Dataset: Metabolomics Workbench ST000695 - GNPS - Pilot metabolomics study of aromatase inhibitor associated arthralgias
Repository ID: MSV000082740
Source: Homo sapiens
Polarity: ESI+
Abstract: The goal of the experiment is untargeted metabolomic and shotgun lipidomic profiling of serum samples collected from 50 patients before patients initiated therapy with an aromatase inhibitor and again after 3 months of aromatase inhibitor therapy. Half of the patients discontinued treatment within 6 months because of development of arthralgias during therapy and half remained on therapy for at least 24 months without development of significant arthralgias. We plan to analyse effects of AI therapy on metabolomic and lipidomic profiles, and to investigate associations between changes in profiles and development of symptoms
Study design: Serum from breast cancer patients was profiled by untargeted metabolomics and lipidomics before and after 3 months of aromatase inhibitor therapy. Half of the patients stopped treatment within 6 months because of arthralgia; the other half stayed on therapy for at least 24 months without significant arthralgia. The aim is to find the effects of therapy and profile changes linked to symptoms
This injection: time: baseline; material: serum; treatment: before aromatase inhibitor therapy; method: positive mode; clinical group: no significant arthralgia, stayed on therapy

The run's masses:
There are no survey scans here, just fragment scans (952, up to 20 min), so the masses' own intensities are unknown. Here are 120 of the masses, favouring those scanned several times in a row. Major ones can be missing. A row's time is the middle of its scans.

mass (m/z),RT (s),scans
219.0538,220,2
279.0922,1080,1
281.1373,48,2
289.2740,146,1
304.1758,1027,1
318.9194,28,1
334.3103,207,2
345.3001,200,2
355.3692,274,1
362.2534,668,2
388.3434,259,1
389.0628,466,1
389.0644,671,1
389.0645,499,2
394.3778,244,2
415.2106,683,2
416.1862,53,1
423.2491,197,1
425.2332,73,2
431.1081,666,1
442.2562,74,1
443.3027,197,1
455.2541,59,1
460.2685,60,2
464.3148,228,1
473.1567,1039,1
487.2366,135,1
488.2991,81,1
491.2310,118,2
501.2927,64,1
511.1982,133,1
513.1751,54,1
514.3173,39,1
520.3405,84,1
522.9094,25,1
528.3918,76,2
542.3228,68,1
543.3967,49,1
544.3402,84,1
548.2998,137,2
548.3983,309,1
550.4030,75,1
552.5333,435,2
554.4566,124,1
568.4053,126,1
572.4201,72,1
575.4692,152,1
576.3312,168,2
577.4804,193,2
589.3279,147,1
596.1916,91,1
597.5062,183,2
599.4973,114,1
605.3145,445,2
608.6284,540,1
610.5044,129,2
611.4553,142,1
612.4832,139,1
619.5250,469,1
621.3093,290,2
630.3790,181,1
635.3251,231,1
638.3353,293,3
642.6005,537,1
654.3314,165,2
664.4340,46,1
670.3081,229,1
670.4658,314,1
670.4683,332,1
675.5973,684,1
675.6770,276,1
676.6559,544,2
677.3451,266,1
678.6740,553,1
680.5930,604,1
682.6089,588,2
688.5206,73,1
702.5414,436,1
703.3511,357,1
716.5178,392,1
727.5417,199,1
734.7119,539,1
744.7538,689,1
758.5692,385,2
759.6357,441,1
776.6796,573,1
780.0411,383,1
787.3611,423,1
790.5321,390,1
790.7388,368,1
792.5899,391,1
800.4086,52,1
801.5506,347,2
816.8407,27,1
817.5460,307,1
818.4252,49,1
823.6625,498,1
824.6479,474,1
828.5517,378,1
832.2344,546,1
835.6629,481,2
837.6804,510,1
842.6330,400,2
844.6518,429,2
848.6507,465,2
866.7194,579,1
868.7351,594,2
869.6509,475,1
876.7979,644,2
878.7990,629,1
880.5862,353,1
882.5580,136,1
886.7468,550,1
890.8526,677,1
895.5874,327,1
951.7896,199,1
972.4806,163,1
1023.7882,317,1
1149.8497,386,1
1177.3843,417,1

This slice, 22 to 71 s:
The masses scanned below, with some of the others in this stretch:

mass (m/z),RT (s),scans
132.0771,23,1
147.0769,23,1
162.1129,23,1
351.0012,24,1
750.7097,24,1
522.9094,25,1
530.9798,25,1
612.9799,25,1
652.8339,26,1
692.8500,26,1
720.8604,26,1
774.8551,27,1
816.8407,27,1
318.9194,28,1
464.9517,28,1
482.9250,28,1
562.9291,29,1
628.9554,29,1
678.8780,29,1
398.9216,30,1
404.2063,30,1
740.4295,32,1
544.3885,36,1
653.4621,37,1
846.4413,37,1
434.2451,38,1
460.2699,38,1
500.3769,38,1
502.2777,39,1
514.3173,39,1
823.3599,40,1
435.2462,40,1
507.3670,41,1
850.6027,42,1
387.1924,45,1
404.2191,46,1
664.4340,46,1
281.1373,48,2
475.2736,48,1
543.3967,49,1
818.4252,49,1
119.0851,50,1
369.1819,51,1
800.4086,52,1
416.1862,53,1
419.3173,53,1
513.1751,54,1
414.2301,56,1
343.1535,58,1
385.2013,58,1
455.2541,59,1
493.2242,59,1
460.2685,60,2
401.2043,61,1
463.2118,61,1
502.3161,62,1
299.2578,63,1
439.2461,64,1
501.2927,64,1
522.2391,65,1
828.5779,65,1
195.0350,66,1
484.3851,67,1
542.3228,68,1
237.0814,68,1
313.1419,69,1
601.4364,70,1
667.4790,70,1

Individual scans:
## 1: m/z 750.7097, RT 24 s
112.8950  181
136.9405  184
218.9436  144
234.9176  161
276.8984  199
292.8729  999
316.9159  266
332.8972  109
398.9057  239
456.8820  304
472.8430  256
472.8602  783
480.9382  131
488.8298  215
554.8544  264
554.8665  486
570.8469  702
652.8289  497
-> Tentative composition C51H92NO2+. Some main peaks are unassigned, so the spectrum may be mixed.

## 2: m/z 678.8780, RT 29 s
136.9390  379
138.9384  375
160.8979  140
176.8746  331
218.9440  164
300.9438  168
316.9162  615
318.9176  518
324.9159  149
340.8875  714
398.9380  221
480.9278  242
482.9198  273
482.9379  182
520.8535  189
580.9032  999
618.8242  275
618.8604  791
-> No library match. Formula: undetermined. Mass differences fit C2H4O2 to 618.8604, H3PO4 to 580.9032.

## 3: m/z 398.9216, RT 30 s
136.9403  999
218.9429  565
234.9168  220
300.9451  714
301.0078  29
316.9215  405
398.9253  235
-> Likely inorganic or metal-containing ion.

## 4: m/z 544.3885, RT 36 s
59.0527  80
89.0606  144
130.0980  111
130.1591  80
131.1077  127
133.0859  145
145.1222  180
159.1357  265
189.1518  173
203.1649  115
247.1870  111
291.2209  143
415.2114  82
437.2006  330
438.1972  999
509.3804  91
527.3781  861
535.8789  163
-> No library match. Formula: undetermined. By mass alone: 131.1077 C7H15O2+, 130.1591 C8H20N+, 89.0606 C4H9O2+.

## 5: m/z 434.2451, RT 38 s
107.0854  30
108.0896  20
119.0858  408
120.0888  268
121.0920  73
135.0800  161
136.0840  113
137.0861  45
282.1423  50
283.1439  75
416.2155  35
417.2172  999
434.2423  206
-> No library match. Tentative formulas, best first: C26H32N3O3+, score 0.17. By mass alone: 119.0858 C9H11+.

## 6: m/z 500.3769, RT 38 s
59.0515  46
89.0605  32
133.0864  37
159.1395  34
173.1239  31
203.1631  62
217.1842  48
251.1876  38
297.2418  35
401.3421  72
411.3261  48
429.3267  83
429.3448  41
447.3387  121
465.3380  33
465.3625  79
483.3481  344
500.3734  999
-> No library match. Tentative formulas, best first: C28H54NO4S+, score 0.10. By mass alone: 89.0605 C4H9O2+.

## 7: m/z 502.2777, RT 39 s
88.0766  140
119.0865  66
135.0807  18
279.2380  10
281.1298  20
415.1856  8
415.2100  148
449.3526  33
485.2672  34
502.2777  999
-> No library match. Formula: undetermined. By mass alone: 119.0865 C9H11+, 88.0766 C4H10NO+.

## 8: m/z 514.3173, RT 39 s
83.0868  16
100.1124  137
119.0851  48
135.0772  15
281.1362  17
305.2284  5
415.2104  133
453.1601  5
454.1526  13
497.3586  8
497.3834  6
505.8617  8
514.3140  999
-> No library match. Formula: undetermined. By mass alone: 119.0851 C9H11+, 100.1124 C6H14N+, 83.0868 C6H11+.

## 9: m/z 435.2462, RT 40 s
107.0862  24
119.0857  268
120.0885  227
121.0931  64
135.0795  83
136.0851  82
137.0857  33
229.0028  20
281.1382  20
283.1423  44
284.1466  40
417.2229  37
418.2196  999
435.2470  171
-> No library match. Tentative formulas, best first: C21H36N2NaO6+, score 0.17. Mass differences fit NH3 to 418.2196. By mass alone: 119.0857 C9H11+.

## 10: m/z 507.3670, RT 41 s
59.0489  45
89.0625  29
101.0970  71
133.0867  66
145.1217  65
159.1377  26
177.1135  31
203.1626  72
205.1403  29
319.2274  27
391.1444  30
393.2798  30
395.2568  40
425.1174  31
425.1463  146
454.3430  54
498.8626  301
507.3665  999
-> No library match. Formula: undetermined. By mass alone: 133.0867 C6H13O3+, 101.0970 C6H13O+, 59.0489 C3H7O+.

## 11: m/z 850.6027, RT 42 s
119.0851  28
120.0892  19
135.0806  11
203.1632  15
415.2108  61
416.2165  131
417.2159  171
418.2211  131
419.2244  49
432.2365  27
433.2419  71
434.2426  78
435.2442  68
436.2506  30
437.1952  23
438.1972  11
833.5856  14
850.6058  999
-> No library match. Formula: undetermined. By mass alone: 119.0851 C9H11+.

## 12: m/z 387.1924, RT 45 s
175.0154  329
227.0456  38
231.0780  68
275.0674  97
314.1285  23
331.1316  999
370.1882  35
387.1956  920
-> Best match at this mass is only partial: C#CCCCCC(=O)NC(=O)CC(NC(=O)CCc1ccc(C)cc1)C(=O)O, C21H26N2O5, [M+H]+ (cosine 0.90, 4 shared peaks). Tentative formulas, best first: C24H28NaO3+, score 0.12. Mass differences fit C4H8 to 331.1316.

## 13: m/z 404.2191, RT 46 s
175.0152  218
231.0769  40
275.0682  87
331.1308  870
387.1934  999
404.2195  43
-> Likely metal adduct ion.

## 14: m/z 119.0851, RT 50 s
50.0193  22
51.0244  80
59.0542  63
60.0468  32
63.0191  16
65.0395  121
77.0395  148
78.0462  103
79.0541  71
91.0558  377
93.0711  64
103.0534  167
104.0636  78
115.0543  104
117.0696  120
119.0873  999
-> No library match. Formula: undetermined. Mass differences fit C3H6 to 77.0395. By mass alone: 117.0696 C9H9+, 93.0711 C7H9+, 79.0541 C6H7+, 77.0395 C6H5+, 65.0395 C5H5+.

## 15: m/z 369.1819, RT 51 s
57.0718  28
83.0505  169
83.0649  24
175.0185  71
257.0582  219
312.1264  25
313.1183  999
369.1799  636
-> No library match. Tentative formulas, best first: C19H30O5P+, score 0.37; C24H26NaO2+, score 0.08.

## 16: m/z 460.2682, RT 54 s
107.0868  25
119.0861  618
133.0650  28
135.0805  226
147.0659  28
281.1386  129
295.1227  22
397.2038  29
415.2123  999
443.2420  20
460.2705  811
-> Tentative composition C26H38NO6+.
Peak formulas, by exact mass:
- 119.0861 = C9H11+
- 135.0805 = C9H11O+
- 281.1386 = C15H21O5+ (C11H17NO lost)
- 415.2123 = C24H31O6+ (C2H7N lost)
- 460.2705 = C26H38NO6+ precursor

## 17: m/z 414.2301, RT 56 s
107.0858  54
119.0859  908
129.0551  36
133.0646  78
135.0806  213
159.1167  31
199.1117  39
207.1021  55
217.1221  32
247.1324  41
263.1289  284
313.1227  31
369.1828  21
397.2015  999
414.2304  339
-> Likely formula C24H28O5 ([M+NH4]+, ion C24H32NO5+).
Peak formulas, by exact mass:
- 107.0858 = C8H11+
- 119.0859 = C9H11+
- 133.0646 = C9H9O+
- 135.0806 = C9H11O+
- 207.1021 = C12H15O3+
- 247.1324 = C15H19O3+ (C9H13NO2 lost)
- 263.1289 = C15H19O4+ (C9H13NO lost)
- 397.2015 = C24H29O5+ (NH3 lost)
- 414.2304 = C24H32NO5+ precursor

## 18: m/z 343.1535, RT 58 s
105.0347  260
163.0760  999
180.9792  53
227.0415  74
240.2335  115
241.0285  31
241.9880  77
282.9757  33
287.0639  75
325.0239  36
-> Tentatively Di(propylene glycol) dibenzoate, CC(COCC(C)OC(=O)c1ccccc1)OC(=O)c1ccccc1 (C20H22O5, [M+H]+). This scan alone may not settle the call.
Structure candidates for C20H22O5 [M+H]+, most likely first:
- Di(propylene glycol) dibenzoate, CC(COCC(C)OC(=O)c1ccccc1)OC(=O)c1ccccc1 (0.57)
- 2-(2-benzoyloxypropoxy)propyl benzoate, CC(COC(=O)c1ccccc1)OCC(C)OC(=O)c1ccccc1 (0.10)
- 3-(3-benzoyloxypropoxy)propyl benzoate, O=C(OCCCOCCCOC(=O)c1ccccc1)c1ccccc1 (0.09)
- 2-(1-benzoyloxypropan-2-yloxy)propyl benzoate, CC(COC(=O)c1ccccc1)OC(C)COC(=O)c1ccccc1 (0.08)
- none of these (0.16)
Peak formulas, by exact mass:
- 105.0347 = C7H5O+
- 163.0760 = C10H11O2+ (C10H12O3 lost)

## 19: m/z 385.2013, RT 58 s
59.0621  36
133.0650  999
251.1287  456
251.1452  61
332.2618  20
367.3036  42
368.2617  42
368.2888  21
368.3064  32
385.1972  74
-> Likely formula C23H28O5 ([M+H]+, ion C23H29O5+).
Peak formulas, by exact mass:
- 133.0650 = C9H9O+
- 251.1287 = C14H19O4+ (C9H10O lost)
- 251.1452 = C18H19O+ (C5H10O4 lost)
- 385.1972 = C23H29O5+ precursor

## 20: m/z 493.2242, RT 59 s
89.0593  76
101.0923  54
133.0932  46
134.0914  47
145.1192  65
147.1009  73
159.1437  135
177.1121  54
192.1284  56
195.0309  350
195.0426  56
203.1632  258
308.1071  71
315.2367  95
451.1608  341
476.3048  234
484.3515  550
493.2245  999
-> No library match. Formula: undetermined. By mass alone: 89.0593 C4H9O2+.

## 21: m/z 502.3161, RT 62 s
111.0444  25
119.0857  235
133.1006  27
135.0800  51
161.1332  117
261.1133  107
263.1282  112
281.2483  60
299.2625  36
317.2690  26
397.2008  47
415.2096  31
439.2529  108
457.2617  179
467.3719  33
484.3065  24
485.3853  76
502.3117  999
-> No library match. Tentative formulas, best first: C29H44NO6+, score 0.80; C26H48NO6S+, score 0.19. Top candidate: [M+H]+ of C29H43NO6. Under C29H44NO6+: peaks explained: 484.3065 C29H42NO5+, 457.2617 C27H37O6+, 415.2096 C24H31O6+, 317.2690 C18H37O4+, 281.2483 C18H33O2+, 263.1282 C15H19O4+, 261.1133 C15H17O4+, 161.1332 C12H17+, 135.0800 C9H11O+, 133.1006 C10H13+, 119.0857 C9H11+, 111.0444 C6H7O2+. Mass differences fit H2O to 484.3065, C2H7N to 457.2617.

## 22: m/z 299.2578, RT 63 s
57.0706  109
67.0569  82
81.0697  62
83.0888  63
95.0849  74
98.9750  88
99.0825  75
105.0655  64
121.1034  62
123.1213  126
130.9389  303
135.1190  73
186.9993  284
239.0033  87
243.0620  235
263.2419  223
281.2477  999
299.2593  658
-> Composition C18H35O3+; not identified further. This scan alone may not settle the call.

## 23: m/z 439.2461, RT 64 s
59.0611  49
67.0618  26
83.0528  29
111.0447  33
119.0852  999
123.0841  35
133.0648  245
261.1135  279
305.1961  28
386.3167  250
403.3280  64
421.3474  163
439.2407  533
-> Tentative composition C27H35O5+.
Peak formulas, by exact mass:
- 119.0852 = C9H11+
- 133.0648 = C9H9O+
- 261.1135 = C15H17O4+ (C12H18O lost)

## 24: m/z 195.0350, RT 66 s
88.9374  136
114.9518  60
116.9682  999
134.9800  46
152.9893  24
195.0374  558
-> Likely inorganic or metal-containing ion.

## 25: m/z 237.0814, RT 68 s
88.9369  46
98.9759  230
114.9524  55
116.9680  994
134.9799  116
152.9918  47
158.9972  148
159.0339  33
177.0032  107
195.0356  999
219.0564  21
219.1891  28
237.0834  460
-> Likely inorganic or metal-containing ion.

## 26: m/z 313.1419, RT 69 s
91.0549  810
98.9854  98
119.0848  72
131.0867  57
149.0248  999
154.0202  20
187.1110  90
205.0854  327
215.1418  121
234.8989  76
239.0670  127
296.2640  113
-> Composition C19H21O4+; not identified further. This scan alone may not settle the call.

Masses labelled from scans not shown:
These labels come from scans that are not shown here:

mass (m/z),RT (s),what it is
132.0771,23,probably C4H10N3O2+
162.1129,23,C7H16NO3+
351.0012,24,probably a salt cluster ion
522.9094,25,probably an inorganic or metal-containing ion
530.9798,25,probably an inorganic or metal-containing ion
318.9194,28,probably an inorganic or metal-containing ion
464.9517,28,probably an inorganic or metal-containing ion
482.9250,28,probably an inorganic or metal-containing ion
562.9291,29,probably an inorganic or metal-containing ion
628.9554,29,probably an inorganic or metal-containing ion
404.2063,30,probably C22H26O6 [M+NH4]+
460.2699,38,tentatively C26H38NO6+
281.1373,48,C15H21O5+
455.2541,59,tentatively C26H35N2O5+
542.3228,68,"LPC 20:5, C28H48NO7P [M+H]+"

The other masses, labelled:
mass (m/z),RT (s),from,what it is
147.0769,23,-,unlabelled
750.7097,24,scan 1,tentatively C51H92NO2+ (the spectrum may be mixed)
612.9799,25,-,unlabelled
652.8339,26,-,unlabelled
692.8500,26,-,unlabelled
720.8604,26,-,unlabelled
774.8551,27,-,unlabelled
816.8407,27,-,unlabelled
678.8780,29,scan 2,unlabelled
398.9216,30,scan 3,probably an inorganic or metal-containing ion
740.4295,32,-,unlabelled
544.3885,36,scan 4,unlabelled
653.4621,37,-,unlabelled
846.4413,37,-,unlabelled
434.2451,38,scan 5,unlabelled
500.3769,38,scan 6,unlabelled
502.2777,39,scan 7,unlabelled
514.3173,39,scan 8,unlabelled
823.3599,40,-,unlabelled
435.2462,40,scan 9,unlabelled
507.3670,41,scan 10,unlabelled
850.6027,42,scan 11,unlabelled
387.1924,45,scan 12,unlabelled
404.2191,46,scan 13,probably a metal adduct ion
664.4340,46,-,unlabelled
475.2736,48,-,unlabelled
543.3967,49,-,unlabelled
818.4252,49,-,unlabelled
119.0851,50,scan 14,unlabelled
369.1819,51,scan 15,unlabelled
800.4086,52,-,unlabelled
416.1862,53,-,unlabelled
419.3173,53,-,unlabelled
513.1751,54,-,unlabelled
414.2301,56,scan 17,probably C24H28O5 [M+NH4]+
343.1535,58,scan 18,"tentatively Di(propylene glycol) dibenzoate, C20H22O5 [M+H]+, usually a lab contaminant"
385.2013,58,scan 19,probably C23H28O5 [M+H]+
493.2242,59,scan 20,unlabelled
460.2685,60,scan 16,tentatively C26H38NO6+
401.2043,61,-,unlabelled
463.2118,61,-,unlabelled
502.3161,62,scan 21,unlabelled
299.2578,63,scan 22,probably C18H35O3+
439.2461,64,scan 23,tentatively C27H35O5+
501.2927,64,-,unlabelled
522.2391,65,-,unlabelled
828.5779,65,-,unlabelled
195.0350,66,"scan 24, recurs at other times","probably an inorganic or metal-containing ion (perhaps background, or a peak's tail)"
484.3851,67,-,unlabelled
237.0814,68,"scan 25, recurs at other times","probably an inorganic or metal-containing ion (perhaps background, or a peak's tail)"
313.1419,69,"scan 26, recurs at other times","probably C19H21O4+ (perhaps background, or a peak's tail)"
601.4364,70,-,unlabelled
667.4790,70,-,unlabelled